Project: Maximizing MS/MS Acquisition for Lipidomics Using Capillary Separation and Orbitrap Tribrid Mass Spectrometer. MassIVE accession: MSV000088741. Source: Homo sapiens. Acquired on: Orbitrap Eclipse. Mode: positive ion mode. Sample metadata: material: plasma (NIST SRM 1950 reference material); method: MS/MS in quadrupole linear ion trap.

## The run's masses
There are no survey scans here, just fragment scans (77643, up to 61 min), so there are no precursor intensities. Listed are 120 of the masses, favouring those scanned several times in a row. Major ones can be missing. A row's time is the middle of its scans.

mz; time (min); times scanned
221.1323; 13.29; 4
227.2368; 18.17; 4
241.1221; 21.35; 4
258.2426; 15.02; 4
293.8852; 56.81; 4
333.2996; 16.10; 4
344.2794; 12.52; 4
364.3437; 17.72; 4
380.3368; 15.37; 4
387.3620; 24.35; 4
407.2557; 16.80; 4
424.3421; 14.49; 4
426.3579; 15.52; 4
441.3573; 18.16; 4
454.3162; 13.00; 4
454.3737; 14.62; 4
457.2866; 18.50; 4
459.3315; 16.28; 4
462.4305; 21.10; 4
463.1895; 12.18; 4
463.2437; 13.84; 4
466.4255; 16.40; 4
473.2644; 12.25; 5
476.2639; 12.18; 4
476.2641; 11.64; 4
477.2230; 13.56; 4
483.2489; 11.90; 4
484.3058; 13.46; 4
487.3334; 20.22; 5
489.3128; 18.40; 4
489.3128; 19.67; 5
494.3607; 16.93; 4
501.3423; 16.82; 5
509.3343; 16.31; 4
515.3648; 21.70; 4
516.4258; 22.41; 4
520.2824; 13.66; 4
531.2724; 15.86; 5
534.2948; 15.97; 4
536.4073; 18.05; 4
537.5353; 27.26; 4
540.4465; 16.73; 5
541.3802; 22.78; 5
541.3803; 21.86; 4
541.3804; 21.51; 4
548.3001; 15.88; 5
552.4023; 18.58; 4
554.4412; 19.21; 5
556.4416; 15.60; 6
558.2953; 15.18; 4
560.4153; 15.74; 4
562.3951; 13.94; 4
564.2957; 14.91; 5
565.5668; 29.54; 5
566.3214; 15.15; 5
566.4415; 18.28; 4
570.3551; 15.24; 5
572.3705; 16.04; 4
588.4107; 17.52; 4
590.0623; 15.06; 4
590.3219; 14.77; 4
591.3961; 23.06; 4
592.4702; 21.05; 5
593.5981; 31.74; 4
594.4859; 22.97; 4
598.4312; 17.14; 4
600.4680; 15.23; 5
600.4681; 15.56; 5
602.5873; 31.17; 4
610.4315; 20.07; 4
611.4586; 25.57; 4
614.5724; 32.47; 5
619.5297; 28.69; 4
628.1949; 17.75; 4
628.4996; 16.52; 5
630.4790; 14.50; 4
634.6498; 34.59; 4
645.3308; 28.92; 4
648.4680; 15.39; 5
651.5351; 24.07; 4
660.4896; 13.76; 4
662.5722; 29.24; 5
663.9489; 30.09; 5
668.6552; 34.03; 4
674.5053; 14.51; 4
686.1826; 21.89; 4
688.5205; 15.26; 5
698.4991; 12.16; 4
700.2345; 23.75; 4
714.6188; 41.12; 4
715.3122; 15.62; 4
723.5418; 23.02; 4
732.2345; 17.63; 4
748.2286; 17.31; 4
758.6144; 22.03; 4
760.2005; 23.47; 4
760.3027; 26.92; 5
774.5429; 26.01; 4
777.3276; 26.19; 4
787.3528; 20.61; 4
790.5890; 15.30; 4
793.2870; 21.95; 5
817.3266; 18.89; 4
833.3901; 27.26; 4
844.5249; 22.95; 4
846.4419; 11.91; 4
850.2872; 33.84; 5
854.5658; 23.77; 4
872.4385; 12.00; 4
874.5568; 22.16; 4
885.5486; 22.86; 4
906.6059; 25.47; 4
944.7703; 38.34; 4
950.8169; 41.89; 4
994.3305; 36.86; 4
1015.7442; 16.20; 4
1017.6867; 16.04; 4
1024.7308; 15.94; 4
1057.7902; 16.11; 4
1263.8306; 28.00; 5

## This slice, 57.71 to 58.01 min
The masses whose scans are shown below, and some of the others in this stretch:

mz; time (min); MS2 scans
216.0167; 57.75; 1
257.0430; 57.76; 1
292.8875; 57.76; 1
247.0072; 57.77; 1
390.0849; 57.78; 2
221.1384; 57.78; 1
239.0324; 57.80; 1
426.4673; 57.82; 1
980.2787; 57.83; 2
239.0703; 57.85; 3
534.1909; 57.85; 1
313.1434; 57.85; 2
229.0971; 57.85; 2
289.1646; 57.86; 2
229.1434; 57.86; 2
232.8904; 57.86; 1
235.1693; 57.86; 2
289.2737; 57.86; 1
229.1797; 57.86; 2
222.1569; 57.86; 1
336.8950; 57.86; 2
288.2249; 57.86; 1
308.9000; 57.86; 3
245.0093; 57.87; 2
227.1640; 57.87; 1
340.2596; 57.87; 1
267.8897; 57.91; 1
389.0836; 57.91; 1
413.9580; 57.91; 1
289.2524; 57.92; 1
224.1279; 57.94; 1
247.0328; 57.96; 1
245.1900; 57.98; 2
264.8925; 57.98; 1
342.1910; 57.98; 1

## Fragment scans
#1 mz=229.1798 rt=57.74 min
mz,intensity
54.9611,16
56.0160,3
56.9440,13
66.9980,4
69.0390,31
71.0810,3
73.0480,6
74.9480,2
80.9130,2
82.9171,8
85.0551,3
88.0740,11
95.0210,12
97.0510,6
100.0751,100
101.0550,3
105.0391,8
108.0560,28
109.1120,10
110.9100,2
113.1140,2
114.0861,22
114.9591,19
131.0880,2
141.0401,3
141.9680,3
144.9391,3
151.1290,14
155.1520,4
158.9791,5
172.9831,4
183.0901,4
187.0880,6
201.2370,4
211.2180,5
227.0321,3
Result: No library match. No formula scored well.

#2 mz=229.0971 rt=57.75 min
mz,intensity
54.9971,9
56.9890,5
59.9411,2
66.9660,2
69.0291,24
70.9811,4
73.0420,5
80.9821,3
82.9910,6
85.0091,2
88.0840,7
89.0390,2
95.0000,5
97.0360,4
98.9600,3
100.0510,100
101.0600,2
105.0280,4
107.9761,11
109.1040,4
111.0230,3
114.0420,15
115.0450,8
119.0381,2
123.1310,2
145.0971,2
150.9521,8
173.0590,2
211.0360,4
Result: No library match. Tentative formulas, best first: C13H13N2O2+, score 0.35.

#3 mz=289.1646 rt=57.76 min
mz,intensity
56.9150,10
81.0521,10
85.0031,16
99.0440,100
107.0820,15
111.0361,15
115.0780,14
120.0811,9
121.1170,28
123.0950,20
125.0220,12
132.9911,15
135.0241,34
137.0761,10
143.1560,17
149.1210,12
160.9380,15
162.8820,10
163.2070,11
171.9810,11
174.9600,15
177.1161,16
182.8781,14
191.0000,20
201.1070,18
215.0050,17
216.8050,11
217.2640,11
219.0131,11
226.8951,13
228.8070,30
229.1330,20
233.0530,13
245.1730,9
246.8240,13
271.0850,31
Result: Best ion formula, uncertain: C14H25O6+. Some main peaks are unassigned, so the spectrum may be mixed.

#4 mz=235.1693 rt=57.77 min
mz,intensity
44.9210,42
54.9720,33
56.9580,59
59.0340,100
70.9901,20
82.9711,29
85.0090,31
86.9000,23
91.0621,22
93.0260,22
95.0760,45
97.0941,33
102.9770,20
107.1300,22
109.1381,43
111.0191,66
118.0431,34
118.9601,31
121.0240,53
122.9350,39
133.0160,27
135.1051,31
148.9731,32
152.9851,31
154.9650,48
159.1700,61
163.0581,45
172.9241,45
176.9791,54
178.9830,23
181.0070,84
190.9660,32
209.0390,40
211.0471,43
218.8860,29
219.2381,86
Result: Best ion formula, uncertain: C15H23O2+. Some main peaks are unassigned, so the spectrum may be mixed.

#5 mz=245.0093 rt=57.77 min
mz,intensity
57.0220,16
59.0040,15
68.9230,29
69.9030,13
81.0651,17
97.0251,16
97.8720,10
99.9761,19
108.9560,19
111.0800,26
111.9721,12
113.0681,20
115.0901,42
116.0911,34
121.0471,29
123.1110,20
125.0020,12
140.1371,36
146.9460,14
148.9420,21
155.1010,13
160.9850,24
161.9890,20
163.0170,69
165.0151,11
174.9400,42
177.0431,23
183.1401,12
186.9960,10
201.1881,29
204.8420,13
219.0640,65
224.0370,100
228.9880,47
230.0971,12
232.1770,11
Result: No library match. No formula scored well.

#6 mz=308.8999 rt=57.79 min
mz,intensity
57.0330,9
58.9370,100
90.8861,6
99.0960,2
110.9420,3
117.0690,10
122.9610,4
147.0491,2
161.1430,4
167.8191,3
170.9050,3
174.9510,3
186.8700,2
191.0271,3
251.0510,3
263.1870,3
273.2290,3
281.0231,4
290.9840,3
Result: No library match. No formula scored well.

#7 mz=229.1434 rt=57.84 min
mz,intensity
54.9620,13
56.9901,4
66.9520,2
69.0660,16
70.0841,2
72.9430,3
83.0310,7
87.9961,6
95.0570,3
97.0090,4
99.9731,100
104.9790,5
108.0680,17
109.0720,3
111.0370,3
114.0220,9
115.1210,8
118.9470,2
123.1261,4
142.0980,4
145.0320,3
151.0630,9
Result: Best ion formula, uncertain: C12H21O4+. Another ion of the same compound would help confirm this. Some main peaks are unassigned, so the spectrum may be mixed.

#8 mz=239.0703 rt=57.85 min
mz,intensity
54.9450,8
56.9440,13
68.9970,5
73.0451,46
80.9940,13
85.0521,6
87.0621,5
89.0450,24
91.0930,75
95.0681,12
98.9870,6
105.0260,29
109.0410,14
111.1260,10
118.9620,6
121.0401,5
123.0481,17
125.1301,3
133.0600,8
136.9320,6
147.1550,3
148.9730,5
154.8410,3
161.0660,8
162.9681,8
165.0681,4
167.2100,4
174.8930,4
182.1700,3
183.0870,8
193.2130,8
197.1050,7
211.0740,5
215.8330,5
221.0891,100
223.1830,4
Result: Best ion formula, uncertain: C15H11O3+. A better scan would help confirm this. Some main peaks are unassigned, so the spectrum may be mixed.

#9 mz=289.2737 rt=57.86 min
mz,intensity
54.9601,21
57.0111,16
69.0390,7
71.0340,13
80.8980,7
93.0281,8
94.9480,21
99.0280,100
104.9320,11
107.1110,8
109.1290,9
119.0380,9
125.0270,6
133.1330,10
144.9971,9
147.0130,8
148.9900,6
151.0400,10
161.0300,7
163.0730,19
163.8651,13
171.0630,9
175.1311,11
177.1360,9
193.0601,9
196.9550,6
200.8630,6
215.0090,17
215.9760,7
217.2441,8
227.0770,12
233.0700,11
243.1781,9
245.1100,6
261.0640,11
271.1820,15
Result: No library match. No formula scored well.

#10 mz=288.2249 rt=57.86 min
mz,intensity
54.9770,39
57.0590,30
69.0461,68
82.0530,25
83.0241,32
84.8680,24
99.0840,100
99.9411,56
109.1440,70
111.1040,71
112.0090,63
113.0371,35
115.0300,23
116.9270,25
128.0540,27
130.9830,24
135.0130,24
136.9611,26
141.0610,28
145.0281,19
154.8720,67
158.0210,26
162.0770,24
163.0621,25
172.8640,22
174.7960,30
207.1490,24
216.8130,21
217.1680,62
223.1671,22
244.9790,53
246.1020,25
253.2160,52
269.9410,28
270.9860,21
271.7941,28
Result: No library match. No formula scored well.

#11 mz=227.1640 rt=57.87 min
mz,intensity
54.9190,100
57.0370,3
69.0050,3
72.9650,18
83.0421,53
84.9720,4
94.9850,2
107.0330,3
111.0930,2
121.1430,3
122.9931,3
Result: The ion is C13H23O3+. A better scan would help confirm this. Some main peaks are unassigned, so the spectrum may be mixed.

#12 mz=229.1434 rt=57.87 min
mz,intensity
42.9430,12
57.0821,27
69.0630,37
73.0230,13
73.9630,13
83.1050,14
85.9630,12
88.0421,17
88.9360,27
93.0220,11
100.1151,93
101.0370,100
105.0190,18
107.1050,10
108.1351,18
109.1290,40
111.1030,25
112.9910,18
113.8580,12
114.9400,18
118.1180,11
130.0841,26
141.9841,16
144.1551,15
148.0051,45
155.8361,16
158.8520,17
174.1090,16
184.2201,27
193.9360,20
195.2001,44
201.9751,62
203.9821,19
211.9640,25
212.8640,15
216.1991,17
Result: Best ion formula, uncertain: C12H21O4+. Another ion of the same compound would help confirm this. Some main peaks are unassigned, so the spectrum may be mixed.

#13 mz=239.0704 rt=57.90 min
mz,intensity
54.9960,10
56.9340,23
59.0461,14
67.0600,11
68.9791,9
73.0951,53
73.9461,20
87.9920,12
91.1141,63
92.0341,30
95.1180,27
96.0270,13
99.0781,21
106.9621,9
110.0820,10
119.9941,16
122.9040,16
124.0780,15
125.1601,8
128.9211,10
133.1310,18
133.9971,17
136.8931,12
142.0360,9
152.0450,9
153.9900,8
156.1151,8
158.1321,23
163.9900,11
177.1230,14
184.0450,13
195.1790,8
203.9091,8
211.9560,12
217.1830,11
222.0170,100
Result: Best ion formula, uncertain: C15H11O3+. A better scan would help confirm this. Some main peaks are unassigned, so the spectrum may be mixed.

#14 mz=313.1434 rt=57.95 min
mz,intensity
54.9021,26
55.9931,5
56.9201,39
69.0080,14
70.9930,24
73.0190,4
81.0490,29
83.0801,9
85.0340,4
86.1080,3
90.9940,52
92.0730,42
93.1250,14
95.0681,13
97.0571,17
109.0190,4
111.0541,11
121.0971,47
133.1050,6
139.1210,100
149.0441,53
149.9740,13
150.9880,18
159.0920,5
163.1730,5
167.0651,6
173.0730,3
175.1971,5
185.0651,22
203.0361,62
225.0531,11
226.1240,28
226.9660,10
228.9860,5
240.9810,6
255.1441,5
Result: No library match. No formula scored well.

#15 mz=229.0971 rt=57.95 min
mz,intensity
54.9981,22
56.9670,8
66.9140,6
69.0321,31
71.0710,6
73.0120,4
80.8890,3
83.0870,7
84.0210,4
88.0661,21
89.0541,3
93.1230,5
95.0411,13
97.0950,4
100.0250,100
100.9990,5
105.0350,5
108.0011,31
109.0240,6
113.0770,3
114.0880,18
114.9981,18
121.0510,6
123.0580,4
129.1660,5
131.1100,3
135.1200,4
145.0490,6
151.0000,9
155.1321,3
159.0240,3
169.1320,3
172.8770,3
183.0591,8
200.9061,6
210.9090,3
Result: Best ion formula, uncertain: C13H13N2O2+. A better scan would help confirm this. Some main peaks are unassigned, so the spectrum may be mixed.

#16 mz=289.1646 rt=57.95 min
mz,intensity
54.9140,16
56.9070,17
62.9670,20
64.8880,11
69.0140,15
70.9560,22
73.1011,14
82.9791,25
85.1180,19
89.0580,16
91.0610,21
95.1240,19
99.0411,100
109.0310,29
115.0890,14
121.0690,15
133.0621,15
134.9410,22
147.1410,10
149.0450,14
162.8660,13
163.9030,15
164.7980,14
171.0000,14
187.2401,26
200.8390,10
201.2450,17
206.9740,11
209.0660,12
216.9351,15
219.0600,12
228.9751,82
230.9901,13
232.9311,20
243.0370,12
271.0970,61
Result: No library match. No formula scored well.

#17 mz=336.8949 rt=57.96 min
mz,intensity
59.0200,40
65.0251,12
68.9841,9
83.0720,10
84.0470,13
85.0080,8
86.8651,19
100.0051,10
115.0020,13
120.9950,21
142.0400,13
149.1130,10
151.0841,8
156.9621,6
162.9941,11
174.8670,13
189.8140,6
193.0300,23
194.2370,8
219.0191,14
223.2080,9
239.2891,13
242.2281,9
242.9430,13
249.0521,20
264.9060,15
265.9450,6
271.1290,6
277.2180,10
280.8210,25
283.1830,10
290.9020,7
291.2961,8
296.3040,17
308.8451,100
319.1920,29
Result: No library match. No formula scored well.

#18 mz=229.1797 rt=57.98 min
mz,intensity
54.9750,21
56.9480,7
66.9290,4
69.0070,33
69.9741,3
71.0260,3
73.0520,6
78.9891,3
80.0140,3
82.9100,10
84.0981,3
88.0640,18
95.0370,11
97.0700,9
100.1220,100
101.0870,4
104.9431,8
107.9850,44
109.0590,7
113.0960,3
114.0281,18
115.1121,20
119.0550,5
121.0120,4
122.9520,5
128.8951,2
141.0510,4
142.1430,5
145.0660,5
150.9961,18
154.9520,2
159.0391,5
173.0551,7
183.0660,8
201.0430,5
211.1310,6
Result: Best ion formula, uncertain: C13H25O3+. Some main peaks are unassigned, so the spectrum may be mixed.

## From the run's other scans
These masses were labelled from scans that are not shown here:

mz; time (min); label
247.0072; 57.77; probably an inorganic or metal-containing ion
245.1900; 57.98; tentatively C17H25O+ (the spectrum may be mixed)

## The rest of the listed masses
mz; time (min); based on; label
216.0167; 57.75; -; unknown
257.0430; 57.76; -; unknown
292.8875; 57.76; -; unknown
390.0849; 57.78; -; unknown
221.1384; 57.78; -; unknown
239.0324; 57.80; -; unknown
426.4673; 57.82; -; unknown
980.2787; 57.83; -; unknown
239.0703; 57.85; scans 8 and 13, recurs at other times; tentatively C15H11O3+ (the spectrum may be mixed) (perhaps background, or a peak's tail)
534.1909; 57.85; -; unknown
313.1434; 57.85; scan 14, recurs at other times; unknown (perhaps background, or a peak's tail)
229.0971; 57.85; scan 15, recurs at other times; tentatively C13H13N2O2+ (the spectrum may be mixed) (perhaps background, or a peak's tail)
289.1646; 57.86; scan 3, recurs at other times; tentatively C14H25O6+ (the spectrum may be mixed) (perhaps background, or a peak's tail)
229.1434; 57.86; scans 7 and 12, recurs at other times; tentatively C12H21O4+ (the spectrum may be mixed) (perhaps background, or a peak's tail)
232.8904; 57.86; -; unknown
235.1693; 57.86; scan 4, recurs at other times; tentatively C15H23O2+ (the spectrum may be mixed) (perhaps background, or a peak's tail)
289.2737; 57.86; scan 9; unknown
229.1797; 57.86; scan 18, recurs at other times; tentatively C13H25O3+ (the spectrum may be mixed) (perhaps background, or a peak's tail)
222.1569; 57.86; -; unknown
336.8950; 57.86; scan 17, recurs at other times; unknown (perhaps background, or a peak's tail)
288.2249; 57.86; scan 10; unknown
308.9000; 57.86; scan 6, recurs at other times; unknown (perhaps background, or a peak's tail)
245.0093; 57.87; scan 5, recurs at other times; unknown (perhaps background, or a peak's tail)
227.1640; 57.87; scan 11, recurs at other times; probably C13H23O3+ (the spectrum may be mixed) (perhaps background, or a peak's tail)
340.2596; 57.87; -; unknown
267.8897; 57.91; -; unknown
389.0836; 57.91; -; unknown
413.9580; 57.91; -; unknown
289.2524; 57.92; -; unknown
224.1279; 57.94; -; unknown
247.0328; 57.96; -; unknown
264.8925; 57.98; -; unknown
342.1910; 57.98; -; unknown